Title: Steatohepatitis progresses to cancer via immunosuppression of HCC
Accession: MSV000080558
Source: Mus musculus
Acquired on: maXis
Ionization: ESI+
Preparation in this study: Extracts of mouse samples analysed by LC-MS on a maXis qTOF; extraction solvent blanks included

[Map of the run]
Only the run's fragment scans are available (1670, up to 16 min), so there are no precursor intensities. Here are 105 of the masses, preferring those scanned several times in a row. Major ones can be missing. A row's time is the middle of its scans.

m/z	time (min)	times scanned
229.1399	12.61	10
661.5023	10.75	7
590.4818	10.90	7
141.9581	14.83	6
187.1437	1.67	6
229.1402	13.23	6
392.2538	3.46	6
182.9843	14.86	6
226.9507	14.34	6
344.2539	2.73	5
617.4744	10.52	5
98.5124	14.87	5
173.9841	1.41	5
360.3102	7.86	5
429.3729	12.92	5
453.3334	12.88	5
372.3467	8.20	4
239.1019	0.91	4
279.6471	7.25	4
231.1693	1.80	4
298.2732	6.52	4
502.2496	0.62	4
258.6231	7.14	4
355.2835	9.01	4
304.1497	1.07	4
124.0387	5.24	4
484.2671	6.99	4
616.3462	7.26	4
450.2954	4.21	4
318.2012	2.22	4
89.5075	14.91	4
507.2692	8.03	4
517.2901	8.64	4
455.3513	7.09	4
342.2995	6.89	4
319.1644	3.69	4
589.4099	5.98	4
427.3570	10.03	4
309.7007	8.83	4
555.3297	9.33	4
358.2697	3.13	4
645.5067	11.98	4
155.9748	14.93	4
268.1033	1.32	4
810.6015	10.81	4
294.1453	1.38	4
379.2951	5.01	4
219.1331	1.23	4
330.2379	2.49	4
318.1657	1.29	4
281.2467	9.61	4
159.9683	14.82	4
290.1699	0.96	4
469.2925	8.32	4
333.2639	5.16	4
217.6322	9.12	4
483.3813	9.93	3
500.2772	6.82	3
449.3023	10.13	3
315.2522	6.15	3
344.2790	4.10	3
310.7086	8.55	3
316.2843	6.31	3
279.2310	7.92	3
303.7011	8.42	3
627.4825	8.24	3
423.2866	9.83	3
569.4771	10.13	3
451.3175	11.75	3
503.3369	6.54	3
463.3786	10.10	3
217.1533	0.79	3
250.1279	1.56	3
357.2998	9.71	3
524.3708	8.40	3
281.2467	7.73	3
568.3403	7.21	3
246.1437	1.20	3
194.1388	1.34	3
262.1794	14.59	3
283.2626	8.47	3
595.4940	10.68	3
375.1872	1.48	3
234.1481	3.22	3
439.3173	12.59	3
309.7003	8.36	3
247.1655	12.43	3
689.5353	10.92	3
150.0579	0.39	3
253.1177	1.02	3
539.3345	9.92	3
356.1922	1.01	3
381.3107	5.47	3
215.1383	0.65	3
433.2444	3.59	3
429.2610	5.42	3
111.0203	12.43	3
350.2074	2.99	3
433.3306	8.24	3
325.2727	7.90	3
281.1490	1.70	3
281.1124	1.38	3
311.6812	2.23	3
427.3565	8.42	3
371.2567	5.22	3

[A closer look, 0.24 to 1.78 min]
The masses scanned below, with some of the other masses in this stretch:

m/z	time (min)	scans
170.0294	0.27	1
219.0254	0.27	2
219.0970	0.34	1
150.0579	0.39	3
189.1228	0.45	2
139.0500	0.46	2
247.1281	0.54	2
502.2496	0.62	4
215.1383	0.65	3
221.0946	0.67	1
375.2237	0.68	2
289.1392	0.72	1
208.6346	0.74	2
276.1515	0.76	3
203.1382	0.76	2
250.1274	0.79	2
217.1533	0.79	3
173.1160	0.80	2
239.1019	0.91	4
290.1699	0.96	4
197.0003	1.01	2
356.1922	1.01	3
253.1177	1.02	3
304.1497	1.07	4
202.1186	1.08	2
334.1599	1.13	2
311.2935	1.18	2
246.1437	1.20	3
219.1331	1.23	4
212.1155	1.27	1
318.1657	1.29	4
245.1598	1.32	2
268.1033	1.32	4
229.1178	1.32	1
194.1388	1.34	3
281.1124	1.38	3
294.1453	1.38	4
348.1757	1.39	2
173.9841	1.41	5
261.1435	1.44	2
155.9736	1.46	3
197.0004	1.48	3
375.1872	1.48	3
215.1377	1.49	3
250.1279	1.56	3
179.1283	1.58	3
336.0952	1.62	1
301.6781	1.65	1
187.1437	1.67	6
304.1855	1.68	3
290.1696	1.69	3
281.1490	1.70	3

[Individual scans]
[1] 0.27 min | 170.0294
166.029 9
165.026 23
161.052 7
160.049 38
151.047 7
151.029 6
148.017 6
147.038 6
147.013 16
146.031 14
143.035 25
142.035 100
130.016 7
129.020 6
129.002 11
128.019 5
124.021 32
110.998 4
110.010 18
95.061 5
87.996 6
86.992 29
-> Neutral losses: CO to 142.035. No confident formula. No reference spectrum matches.

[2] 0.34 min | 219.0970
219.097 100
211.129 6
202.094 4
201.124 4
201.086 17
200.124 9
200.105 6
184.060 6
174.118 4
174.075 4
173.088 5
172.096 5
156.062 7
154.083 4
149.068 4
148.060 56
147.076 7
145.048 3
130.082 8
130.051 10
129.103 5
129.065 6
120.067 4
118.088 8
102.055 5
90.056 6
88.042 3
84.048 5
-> Neutral losses: H2O to 201.086, H2O + NH3 to 184.060. Likely formula C8H14N2O5 ([M+H]+, ion C8H15N2O5+). Class: Carboxylic acids and derivatives.
Ranked candidates for C8H14N2O5 [M+H]+:
- 0.47 Alanine glutamate, CC(N)C(=O)NC(CCC(=O)O)C(=O)O
- 0.04 2-(3-aminopropanoylamino)pentanedioic acid, NCCC(=O)NC(CCC(=O)O)C(=O)O (in silico)
- 0.49 other

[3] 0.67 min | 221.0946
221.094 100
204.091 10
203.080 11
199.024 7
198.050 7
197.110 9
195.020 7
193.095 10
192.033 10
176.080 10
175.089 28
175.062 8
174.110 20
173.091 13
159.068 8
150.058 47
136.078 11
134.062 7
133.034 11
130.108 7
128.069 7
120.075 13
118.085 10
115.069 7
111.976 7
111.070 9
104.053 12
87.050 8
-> Neutral losses: CH2O2 to 175.089, CH4S to 173.091. Tentative composition C8H17N2O3S+.

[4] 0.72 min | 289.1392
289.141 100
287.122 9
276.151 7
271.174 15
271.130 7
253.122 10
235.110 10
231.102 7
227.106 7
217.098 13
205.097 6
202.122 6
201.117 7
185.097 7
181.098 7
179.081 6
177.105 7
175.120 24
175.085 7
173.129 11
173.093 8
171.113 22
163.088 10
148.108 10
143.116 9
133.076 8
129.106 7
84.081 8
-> Tentative composition C12H21N2O6+.

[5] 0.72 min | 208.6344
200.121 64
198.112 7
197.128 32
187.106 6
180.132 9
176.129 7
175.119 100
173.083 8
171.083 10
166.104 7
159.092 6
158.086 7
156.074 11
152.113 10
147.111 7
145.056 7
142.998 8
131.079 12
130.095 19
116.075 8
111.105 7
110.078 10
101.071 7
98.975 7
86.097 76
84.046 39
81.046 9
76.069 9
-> No confident formula. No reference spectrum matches.

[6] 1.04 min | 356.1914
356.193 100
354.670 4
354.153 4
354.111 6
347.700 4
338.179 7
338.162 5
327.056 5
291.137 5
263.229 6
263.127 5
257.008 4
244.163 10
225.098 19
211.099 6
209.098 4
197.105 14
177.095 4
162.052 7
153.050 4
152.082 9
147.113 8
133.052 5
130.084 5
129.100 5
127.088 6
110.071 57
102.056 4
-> Likely formula C15H25N5O5 ([M+H]+, ion C15H26N5O5+).
Ranked candidates for C15H25N5O5 [M+H]+:
- 0.19 CC(C)CC(NC(=O)C(CO)NC(=O)C(N)Cc1cnc[nH]1)C(=O)O
- 0.10 CCC(C)C(NC(=O)C(CO)NC(=O)C(N)Cc1cnc[nH]1)C(=O)O
- 0.08 CCC(C)C(NC(=O)C(Cc1cnc[nH]1)NC(=O)C(N)CO)C(=O)O
- 0.08 CC(C)CC(NC(=O)C(Cc1cnc[nH]1)NC(=O)C(N)CO)C(=O)O
- 0.55 other

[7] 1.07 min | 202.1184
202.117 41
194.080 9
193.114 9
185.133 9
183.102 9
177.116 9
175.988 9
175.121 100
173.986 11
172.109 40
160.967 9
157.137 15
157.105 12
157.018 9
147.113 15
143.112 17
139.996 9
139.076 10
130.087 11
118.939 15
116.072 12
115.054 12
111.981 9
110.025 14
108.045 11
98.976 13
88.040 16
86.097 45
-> By mass alone: 88.040 C3H6NO2+. No confident formula. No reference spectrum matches.

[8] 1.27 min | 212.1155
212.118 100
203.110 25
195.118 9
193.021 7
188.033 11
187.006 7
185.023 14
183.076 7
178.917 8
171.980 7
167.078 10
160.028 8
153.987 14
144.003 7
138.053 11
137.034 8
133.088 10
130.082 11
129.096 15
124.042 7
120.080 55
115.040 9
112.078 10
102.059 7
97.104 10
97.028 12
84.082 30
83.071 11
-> By mass alone: 120.080 C8H10N+, 84.082 C5H10N+. No confident formula. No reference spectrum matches.

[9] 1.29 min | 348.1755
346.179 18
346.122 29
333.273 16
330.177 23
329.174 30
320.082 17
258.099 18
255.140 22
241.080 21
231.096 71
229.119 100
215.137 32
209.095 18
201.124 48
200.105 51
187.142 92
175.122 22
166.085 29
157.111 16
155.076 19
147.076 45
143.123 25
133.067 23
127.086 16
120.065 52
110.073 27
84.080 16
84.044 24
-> By mass alone: 147.076 C5H11N2O3+, 120.065 C4H10NO3+, 84.080 C5H10N+, 84.044 C4H6NO+. No confident formula. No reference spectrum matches.

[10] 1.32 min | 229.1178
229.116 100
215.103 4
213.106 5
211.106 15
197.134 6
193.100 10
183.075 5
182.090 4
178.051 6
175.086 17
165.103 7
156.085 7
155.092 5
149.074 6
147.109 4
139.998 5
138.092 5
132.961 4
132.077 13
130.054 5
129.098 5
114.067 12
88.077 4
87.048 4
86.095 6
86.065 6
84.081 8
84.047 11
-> Neutral losses: H2O to 211.106, 3 H2O to 175.086, CH2O2 + H2O to 165.103. By mass alone: 84.081 C5H10N+. Candidate ion formulas, none certain: C10H17N2O4+, score 0.68. If right, neutral C10H16N2O4, [M+H]+. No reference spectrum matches.

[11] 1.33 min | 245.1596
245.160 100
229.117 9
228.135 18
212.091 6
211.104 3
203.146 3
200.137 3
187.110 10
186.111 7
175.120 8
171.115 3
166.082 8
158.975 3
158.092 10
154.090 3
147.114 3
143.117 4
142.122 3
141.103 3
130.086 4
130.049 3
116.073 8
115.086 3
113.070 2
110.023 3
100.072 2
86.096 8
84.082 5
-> Likely formula C10H20N4O3 ([M+H]+, ion C10H21N4O3+). Class: Carboxylic acids and derivatives.

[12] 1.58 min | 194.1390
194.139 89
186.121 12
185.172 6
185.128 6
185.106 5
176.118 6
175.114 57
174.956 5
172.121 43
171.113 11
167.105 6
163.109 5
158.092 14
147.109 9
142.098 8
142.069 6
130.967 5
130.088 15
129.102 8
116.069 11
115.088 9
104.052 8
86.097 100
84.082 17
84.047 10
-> By mass alone: 86.097 C5H12N+. No confident formula. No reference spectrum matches.

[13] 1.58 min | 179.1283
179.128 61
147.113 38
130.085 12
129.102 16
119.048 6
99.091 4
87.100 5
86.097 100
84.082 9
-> By mass alone: 86.097 C5H12N+, 84.082 C5H10N+. No confident formula. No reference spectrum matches.

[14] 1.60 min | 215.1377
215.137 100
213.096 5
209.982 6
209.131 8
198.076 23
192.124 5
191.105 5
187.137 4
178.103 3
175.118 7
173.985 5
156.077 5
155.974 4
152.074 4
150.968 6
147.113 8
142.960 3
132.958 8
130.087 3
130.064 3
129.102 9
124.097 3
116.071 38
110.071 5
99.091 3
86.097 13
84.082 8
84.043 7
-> Ion formula C10H19N2O3+; adduct and structure open. This scan alone may not settle the call.

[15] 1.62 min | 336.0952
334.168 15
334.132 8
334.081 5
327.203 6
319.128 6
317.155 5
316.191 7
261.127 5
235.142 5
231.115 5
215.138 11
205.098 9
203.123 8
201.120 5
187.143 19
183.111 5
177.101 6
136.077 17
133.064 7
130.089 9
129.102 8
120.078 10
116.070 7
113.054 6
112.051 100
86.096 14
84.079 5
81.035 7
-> By mass alone: 116.070 C5H10NO2+, 86.096 C5H12N+. No confident formula. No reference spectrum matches.

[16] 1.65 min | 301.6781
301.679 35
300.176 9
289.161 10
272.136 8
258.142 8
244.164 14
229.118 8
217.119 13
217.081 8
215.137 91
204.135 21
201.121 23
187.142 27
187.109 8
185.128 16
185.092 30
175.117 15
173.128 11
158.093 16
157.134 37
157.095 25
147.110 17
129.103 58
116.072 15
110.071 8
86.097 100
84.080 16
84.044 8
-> By mass alone: 86.097 C5H12N+, 84.080 C5H10N+, 84.044 C4H6NO+. No confident formula. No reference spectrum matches.

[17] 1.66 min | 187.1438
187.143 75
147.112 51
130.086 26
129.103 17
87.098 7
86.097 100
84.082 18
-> Ion formula C9H19N2O2+; adduct and structure open. This scan alone may not settle the call.

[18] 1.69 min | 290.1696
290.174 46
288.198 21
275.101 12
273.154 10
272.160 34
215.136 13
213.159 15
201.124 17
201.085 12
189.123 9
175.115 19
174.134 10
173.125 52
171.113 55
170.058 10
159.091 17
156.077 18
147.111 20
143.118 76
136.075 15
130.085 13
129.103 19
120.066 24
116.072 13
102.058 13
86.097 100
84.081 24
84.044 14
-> Neutral losses: H2O to 272.160. Likely formula C12H23N3O5 ([M+H]+, ion C12H24N3O5+).
Ranked candidates for C12H23N3O5 [M+H]+:
- 0.33 Gly-Ile-Thr, CCC(C)C(NC(=O)CN)C(=O)NC(C(=O)O)C(C)O
- 0.09 Gly-Leu-Thr, CC(C)CC(NC(=O)CN)C(=O)NC(C(=O)O)C(C)O
- 0.08 Leu-Gly-Thr, CC(C)CC(N)C(=O)NCC(=O)NC(C(=O)O)C(C)O
- 0.04 Ala-Val-Thr, CC(N)C(=O)NC(C(=O)NC(C(=O)O)C(C)O)C(C)C
- 0.46 other

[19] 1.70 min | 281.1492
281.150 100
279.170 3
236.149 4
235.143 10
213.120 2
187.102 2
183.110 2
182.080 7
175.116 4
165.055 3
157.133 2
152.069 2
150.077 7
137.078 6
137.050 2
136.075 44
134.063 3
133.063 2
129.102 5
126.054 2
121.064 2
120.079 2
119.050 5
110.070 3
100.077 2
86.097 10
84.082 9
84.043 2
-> Neutral losses: CH2O2 to 235.143. Likely Tyrosyl-Valine, CC(C)C(NC(=O)C(N)Cc1ccc(O)cc1)C(=O)O or a close isomer (C14H20N2O4, [M+H]+). Class: Carboxylic acids and derivatives.

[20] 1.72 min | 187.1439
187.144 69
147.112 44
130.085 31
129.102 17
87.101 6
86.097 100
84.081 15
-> Likely formula C9H18N2O2 ([M+H]+, ion C9H19N2O2+).

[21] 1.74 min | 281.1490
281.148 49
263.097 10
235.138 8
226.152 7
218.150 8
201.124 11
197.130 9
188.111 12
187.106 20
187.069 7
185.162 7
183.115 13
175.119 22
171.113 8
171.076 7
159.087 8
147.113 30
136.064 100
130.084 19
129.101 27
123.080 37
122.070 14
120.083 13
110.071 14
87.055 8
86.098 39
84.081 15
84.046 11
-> Likely Tyrosyl-Valine, CC(C)C(NC(=O)C(N)Cc1ccc(O)cc1)C(=O)O or a close isomer (C14H20N2O4, [M+H]+). Class: Carboxylic acids and derivatives. This scan alone may not settle the call.
Ranked candidates for C14H20N2O4 [M+H]+:
- 0.39 Tyrosyl-Valine, CC(C)C(NC(=O)C(N)Cc1ccc(O)cc1)C(=O)O
- 0.04 CCCC(NC(=O)C(N)Cc1ccc(O)cc1)C(=O)O (in silico)
- 0.57 other

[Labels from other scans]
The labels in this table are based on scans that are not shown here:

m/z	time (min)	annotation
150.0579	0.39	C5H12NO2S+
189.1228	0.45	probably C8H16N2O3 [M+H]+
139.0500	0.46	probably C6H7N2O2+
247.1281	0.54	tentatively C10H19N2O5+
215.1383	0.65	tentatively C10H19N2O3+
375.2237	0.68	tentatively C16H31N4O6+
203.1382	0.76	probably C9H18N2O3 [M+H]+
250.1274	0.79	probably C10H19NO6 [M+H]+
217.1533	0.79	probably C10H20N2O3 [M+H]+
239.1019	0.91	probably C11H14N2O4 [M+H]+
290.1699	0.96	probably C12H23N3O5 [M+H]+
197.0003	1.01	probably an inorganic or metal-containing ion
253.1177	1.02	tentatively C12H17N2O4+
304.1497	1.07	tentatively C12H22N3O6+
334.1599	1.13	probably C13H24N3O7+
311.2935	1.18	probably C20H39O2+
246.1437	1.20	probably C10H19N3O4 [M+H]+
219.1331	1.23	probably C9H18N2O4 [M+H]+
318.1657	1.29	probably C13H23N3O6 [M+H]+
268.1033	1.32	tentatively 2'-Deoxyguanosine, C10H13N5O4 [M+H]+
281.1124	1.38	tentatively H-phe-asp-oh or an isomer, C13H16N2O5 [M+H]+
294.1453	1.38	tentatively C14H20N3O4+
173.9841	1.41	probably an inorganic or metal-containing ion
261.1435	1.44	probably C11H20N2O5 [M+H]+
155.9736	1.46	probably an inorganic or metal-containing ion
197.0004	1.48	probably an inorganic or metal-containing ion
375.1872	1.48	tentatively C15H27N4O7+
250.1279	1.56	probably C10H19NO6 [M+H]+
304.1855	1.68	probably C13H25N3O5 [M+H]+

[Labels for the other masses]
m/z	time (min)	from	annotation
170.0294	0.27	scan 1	unlabelled
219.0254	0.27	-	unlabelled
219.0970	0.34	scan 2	probably C8H14N2O5 [M+H]+
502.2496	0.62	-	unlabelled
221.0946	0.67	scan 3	tentatively C8H17N2O3S+
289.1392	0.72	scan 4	tentatively C12H21N2O6+
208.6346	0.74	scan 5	unlabelled
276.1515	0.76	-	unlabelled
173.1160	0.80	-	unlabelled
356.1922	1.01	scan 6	probably C15H25N5O5 [M+H]+
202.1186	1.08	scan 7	unlabelled
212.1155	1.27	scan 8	unlabelled
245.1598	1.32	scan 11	probably C10H20N4O3 [M+H]+
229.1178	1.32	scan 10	unlabelled
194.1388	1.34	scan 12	unlabelled
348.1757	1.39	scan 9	unlabelled
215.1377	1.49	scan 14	probably C10H19N2O3+
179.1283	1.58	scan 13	unlabelled
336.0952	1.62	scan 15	unlabelled
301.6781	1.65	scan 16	unlabelled
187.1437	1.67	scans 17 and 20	probably C9H18N2O2 [M+H]+
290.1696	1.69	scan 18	probably C12H23N3O5 [M+H]+
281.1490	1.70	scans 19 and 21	likely Tyrosyl-Valine or an isomer, C14H20N2O4 [M+H]+